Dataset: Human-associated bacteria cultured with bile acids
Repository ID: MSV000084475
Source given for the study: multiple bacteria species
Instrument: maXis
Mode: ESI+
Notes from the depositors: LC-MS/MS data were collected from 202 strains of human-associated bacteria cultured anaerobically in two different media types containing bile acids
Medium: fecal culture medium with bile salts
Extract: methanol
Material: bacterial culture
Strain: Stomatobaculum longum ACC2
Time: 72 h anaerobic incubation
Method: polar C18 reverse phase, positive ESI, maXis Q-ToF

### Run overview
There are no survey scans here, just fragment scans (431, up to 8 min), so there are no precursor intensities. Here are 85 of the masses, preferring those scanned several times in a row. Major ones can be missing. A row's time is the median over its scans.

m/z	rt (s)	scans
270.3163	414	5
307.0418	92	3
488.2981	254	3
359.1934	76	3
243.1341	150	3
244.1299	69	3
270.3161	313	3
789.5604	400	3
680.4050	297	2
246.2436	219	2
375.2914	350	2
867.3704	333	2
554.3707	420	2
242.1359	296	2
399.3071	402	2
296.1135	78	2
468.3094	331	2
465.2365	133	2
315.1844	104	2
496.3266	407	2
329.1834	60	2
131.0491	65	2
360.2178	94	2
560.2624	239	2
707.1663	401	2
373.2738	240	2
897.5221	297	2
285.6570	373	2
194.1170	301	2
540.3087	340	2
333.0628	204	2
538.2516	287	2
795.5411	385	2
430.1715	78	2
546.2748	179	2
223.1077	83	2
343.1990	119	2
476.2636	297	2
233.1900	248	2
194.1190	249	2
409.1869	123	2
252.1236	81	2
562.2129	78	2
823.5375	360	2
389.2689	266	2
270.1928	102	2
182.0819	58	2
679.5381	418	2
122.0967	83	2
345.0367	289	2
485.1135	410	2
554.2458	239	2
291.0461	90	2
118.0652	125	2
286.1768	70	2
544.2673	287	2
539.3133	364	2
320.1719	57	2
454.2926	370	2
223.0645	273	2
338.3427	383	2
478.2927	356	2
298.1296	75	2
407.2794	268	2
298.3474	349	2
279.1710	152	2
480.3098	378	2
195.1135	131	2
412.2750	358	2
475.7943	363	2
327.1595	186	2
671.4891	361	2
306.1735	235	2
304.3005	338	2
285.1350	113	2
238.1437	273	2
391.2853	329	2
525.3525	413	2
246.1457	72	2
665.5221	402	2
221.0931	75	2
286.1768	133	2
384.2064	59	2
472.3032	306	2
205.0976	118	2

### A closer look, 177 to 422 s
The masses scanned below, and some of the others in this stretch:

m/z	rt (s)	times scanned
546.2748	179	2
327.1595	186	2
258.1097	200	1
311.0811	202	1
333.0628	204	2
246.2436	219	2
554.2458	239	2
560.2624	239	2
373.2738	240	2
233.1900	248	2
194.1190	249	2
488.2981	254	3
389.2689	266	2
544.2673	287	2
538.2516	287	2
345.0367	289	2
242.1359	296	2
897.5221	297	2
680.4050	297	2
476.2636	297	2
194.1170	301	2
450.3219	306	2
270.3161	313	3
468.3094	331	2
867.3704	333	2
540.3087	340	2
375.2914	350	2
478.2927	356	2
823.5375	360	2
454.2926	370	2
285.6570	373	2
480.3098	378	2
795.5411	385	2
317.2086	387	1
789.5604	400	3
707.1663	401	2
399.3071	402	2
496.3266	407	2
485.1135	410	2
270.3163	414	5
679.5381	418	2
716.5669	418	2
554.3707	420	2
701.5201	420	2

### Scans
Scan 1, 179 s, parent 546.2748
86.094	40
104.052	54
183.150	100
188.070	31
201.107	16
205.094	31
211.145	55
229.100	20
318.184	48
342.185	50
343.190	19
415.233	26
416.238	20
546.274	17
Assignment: Likely formula C27H39N5O5S ([M+H]+, ion C27H40N5O5S+).
Structure candidates for C27H39N5O5S [M+H]+, most likely first:
9% CSCCC(N)C(=O)N1CCCC1C(=O)NC(CC(C)C)C(=O)NC(Cc1c[nH]c2ccccc12)C(=O)O (in silico)
4% CCC(C)C(NC(=O)C1CCCN1C(=O)C(N)CCSC)C(=O)NC(Cc1c[nH]c2ccccc12)C(=O)O (in silico)
3% CCC(C)C(NC(=O)C1CCCN1)C(=O)NC(CCSC)C(=O)NC(Cc1c[nH]c2ccccc12)C(=O)O (in silico)
84% something else
Peaks:
104.052 = C4H10NS+
183.150 = C10H19N2O+
188.070 = C11H10NO2+
415.233 = C22H31N4O4+
546.274 = precursor

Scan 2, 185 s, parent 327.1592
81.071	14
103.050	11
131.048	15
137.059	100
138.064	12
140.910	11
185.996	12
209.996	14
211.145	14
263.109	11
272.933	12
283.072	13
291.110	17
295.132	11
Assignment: Ion formula C20H23O4+; adduct and structure open. Some main peaks are unassigned, so the spectrum may be mixed.

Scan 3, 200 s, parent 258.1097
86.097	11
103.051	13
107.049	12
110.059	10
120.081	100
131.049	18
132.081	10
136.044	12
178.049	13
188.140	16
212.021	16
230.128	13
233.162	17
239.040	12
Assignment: Ion formula probably C13H17NNaO3+.
Structure candidates for C13H17NO3 [M+Na]+, most likely first:
10% Phe-C4:0, CCCC(=O)NC(Cc1ccccc1)C(=O)O
90% something else
Peaks:
107.049 = C7H7O+
110.059 = C6H8NO+
120.081 = C8H10N+
131.049 = C9H7O+
132.081 = C9H10N+
178.049 = C9H8NO3+

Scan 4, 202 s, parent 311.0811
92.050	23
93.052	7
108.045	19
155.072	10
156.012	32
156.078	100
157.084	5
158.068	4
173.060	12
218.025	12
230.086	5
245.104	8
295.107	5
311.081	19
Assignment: Likely Sulfadimethoxine, COc1cc(NS(=O)(=O)c2ccc(N)cc2)nc(OC)n1 (C12H14N4O4S, [M+H]+).
Structure candidates for C12H14N4O4S [M+H]+, most likely first:
76% Sulfadimethoxine, COc1cc(NS(=O)(=O)c2ccc(N)cc2)nc(OC)n1
9% sulphamoprine, COc1cc(OC)nc(NS(=O)(=O)c2ccc(N)cc2)n1
5% Sulfadoxine, COc1ncnc(NS(=O)(=O)c2ccc(N)cc2)c1OC
10% something else
Peaks:
92.050 = C6H6N+
108.045 = C6H6NO+
155.072 = C11H9N+•
218.025 = C9H6N4OS+•
245.104 = C12H13N4O2+
311.081 = precursor

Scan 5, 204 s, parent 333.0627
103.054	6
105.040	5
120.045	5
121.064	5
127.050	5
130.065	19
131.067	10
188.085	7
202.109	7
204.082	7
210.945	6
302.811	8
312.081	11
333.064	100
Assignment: Comes out with scan 4, and together they fit one molecule, C12H14N4O4S, as [M+H]+ there and [M+Na]+ here. So this ion is probably C12H14N4NaO4S+.

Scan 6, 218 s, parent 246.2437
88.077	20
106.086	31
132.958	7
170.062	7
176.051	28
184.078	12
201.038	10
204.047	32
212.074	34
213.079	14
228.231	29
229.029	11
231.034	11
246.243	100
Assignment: Ion formula probably C14H32NO2+.

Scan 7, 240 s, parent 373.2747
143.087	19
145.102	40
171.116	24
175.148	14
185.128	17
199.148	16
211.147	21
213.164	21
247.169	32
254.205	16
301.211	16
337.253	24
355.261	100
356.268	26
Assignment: Ion formula C24H37O3+; adduct and structure open.
Peaks:
145.102 = C11H13+
171.116 = C13H15+
175.148 = C13H19+
199.148 = C15H19+
211.147 = C16H19+
213.164 = C16H21+
247.169 = C16H23O2+
337.253 = C24H33O+
355.261 = C24H35O2+

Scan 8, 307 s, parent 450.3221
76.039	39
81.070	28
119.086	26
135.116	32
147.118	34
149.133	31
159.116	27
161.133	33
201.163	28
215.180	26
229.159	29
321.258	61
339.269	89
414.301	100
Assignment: Glycoursodeoxycholic acid, CC(CCC(=O)NCC(=O)O)C1CCC2C3C(O)CC4CC(O)CCC4(C)C3CCC12C or a close isomer (C26H43NO5, [M+H]+).
Structure candidates for C26H43NO5 [M+H]+, most likely first:
35% Glycoursodeoxycholic acid, CC(CCC(=O)NCC(=O)O)C1CCC2C3C(O)CC4CC(O)CCC4(C)C3CCC12C
10% glycodeoxycholic acid, CC(CCC(=O)NCC(=O)O)C1CCC2C3CCC4CC(O)CCC4(C)C3CC(O)C12C
5% Glycohyodeoxycholic acid, CC(CCC(=O)NCC(=O)O)C1CCC2C3CC(O)C4CC(O)CCC4(C)C3CCC12C
50% something else
Peaks:
76.039 = C2H6NO2+
81.070 = C6H9+
119.086 = C9H11+
135.116 = C10H15+
159.116 = C12H15+
161.133 = C12H17+
201.163 = C15H21+
215.180 = C16H23+
229.159 = C16H21O+
321.258 = C24H33+
339.269 = C24H35O+
414.301 = C26H40NO3+

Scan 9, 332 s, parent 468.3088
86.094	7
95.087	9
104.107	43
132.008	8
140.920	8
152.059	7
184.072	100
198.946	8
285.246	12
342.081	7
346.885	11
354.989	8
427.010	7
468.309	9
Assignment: Level 3: LPC 14:0 | C22H46NO7P | [M+H]+.
Peaks:
104.107 = C5H14NO+
184.072 = C5H15NO4P+
285.246 = C20H31N+•
468.309 = precursor

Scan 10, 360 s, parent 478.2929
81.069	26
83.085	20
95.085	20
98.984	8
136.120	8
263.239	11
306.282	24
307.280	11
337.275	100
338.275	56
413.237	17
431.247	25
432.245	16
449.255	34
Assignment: Ion formula C23H45NO7P+; adduct and structure open.
Peaks:
81.069 = C6H9+
83.085 = C6H11+
95.085 = C7H11+
98.984 = H4O4P+
337.275 = C21H37O3+

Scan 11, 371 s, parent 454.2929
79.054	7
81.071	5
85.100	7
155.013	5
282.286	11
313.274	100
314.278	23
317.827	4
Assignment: LPE 16:0, C21H44NO7P, [M+H]+; lysophosphatidylethanolamine by its class-specific fragments.
Peaks:
79.054 = C6H7+
81.071 = C6H9+
313.274 = C19H37O3+

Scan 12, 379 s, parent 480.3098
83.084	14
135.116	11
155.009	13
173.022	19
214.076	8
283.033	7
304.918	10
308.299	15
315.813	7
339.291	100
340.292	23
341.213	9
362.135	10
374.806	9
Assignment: Ion formula C23H47NO7P+; adduct and structure open.
Peaks:
135.116 = C10H15+
155.009 = C3H8O5P+
339.291 = C21H39O3+

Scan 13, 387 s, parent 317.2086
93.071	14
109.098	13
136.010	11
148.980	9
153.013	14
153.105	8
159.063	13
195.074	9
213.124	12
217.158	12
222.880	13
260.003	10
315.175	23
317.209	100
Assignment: Ion formula C18H30NaO3+; adduct and structure open. This ion alone may not settle the call.

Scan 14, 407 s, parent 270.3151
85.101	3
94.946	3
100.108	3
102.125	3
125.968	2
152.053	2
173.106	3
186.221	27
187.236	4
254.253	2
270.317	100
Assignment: Ion formula C18H40N+; adduct and structure open.
Peaks:
85.101 = C6H13+
186.221 = C12H28N+
270.317 = precursor

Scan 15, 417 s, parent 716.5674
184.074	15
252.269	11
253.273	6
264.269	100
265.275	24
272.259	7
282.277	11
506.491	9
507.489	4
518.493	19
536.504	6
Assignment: Likely formula C40H77NO9 ([M+H]+, ion C40H78NO9+).
Peaks:
252.269 = C17H34N+
264.269 = C18H34N+
272.259 = C16H34NO2+
506.491 = C33H64NO2+
507.489 = C37H63+
518.493 = C34H64NO2+
536.504 = C34H66NO3+

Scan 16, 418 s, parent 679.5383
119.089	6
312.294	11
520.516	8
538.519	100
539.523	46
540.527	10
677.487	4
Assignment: Likely formula C36H75N2O7P ([M+H]+, ion C36H76N2O7P+). Likely class: Organic phosphoric acids and derivatives.
Peaks:
538.519 = C34H68NO3+

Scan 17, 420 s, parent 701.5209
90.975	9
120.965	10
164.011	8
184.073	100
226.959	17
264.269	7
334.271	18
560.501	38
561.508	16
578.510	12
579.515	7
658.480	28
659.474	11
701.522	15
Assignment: Elutes with scan 16, and the two masses fit one molecule, C36H75N2O7P, as [M+H]+ there and [M+Na]+ here. The ion is then C36H75N2NaO7P+.
Peaks:
264.269 = C18H34N+
334.271 = C19H37NNaO2+
560.501 = C34H67NNaO3+
578.510 = C34H69NNaO4+
658.480 = C34H70NNaO7P+
659.474 = C33H69N2NaO7P+
701.522 = precursor

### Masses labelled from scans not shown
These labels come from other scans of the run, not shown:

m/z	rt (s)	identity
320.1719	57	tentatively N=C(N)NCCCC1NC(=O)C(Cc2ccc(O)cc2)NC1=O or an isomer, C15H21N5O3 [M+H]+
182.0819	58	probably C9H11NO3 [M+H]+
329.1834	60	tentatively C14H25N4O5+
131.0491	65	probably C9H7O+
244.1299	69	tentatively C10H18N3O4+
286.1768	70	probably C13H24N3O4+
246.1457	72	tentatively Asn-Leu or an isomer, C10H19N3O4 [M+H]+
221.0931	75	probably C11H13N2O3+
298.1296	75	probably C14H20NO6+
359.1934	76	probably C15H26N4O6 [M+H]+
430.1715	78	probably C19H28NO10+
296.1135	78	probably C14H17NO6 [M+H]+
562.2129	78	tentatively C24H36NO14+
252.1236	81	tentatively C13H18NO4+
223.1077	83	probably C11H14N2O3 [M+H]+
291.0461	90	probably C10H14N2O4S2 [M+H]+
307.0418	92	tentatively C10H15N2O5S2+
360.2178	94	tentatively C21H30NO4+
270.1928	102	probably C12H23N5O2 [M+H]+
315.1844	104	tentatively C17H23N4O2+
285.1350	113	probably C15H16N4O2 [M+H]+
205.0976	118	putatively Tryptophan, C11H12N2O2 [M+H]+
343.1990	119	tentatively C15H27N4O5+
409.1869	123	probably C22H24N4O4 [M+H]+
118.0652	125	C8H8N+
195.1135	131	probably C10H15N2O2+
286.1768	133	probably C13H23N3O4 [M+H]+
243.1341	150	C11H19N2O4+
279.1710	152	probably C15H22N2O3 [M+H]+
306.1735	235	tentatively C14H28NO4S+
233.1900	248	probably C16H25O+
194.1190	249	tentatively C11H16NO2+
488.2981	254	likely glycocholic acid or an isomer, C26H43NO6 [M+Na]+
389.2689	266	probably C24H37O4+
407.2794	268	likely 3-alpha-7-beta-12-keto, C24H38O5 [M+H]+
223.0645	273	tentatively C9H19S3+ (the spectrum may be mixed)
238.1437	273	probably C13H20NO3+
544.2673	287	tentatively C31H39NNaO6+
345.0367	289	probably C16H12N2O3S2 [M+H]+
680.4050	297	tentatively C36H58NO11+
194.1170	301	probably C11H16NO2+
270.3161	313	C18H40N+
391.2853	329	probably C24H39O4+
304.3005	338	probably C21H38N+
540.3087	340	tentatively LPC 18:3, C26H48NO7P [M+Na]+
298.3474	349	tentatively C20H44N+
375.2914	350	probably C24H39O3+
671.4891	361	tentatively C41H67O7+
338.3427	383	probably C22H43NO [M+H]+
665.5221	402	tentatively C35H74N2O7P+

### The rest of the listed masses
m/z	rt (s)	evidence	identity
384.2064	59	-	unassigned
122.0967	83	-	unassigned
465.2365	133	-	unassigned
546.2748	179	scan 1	probably C27H39N5O5S [M+H]+
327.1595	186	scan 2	probably C20H23O4+ (the spectrum may be mixed)
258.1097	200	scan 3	tentatively C13H17NNaO3+
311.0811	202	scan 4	likely Sulfadimethoxine, C12H14N4O4S [M+H]+, often an added standard
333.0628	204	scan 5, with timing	probably [M+Na]+ of the molecule that gives 311.0811 (likely Sulfadimethoxine), often an added standard
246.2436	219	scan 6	tentatively C14H32NO2+
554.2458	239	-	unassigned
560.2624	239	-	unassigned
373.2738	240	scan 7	C24H37O3+
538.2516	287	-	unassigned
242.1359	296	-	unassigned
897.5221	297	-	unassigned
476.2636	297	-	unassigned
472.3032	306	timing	probably [M+Na]+ of the molecule that gives 450.3219 (Glycoursodeoxycholic acid or an isomer)
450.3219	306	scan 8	Glycoursodeoxycholic acid or an isomer, C26H43NO5 [M+H]+
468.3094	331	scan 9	LPC 14:0, C22H46NO7P [M+H]+
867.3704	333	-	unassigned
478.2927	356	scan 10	C23H45NO7P+
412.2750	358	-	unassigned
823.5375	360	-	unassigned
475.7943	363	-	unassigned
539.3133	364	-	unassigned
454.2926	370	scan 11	LPE 16:0, C21H44NO7P [M+H]+
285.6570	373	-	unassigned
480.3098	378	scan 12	C23H47NO7P+
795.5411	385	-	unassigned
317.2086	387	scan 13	probably C18H30NaO3+
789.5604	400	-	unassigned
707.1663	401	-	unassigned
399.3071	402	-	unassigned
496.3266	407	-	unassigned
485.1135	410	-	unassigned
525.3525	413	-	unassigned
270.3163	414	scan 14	C18H40N+
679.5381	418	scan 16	probably C36H75N2O7P [M+H]+
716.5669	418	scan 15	probably C40H77NO9 [M+H]+
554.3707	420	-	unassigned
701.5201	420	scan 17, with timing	probably [M+Na]+ of the molecule that gives 679.5381 (C36H75N2O7P)

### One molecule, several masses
- At 202 s, 2 masses probably come from one molecule, likely Sulfadimethoxine (C12H14N4O4S), often an added standard: 311.0811 [M+H]+ and 333.0628 [M+Na]+.
- At 306 s, 2 masses probably come from one molecule, Glycoursodeoxycholic acid or an isomer (C26H43NO5): 450.3219 [M+H]+ and 472.3032 [M+Na]+.
- At 418 s, 2 masses probably come from one molecule, C36H75N2O7P: 679.5381 [M+H]+ and 701.5201 [M+Na]+.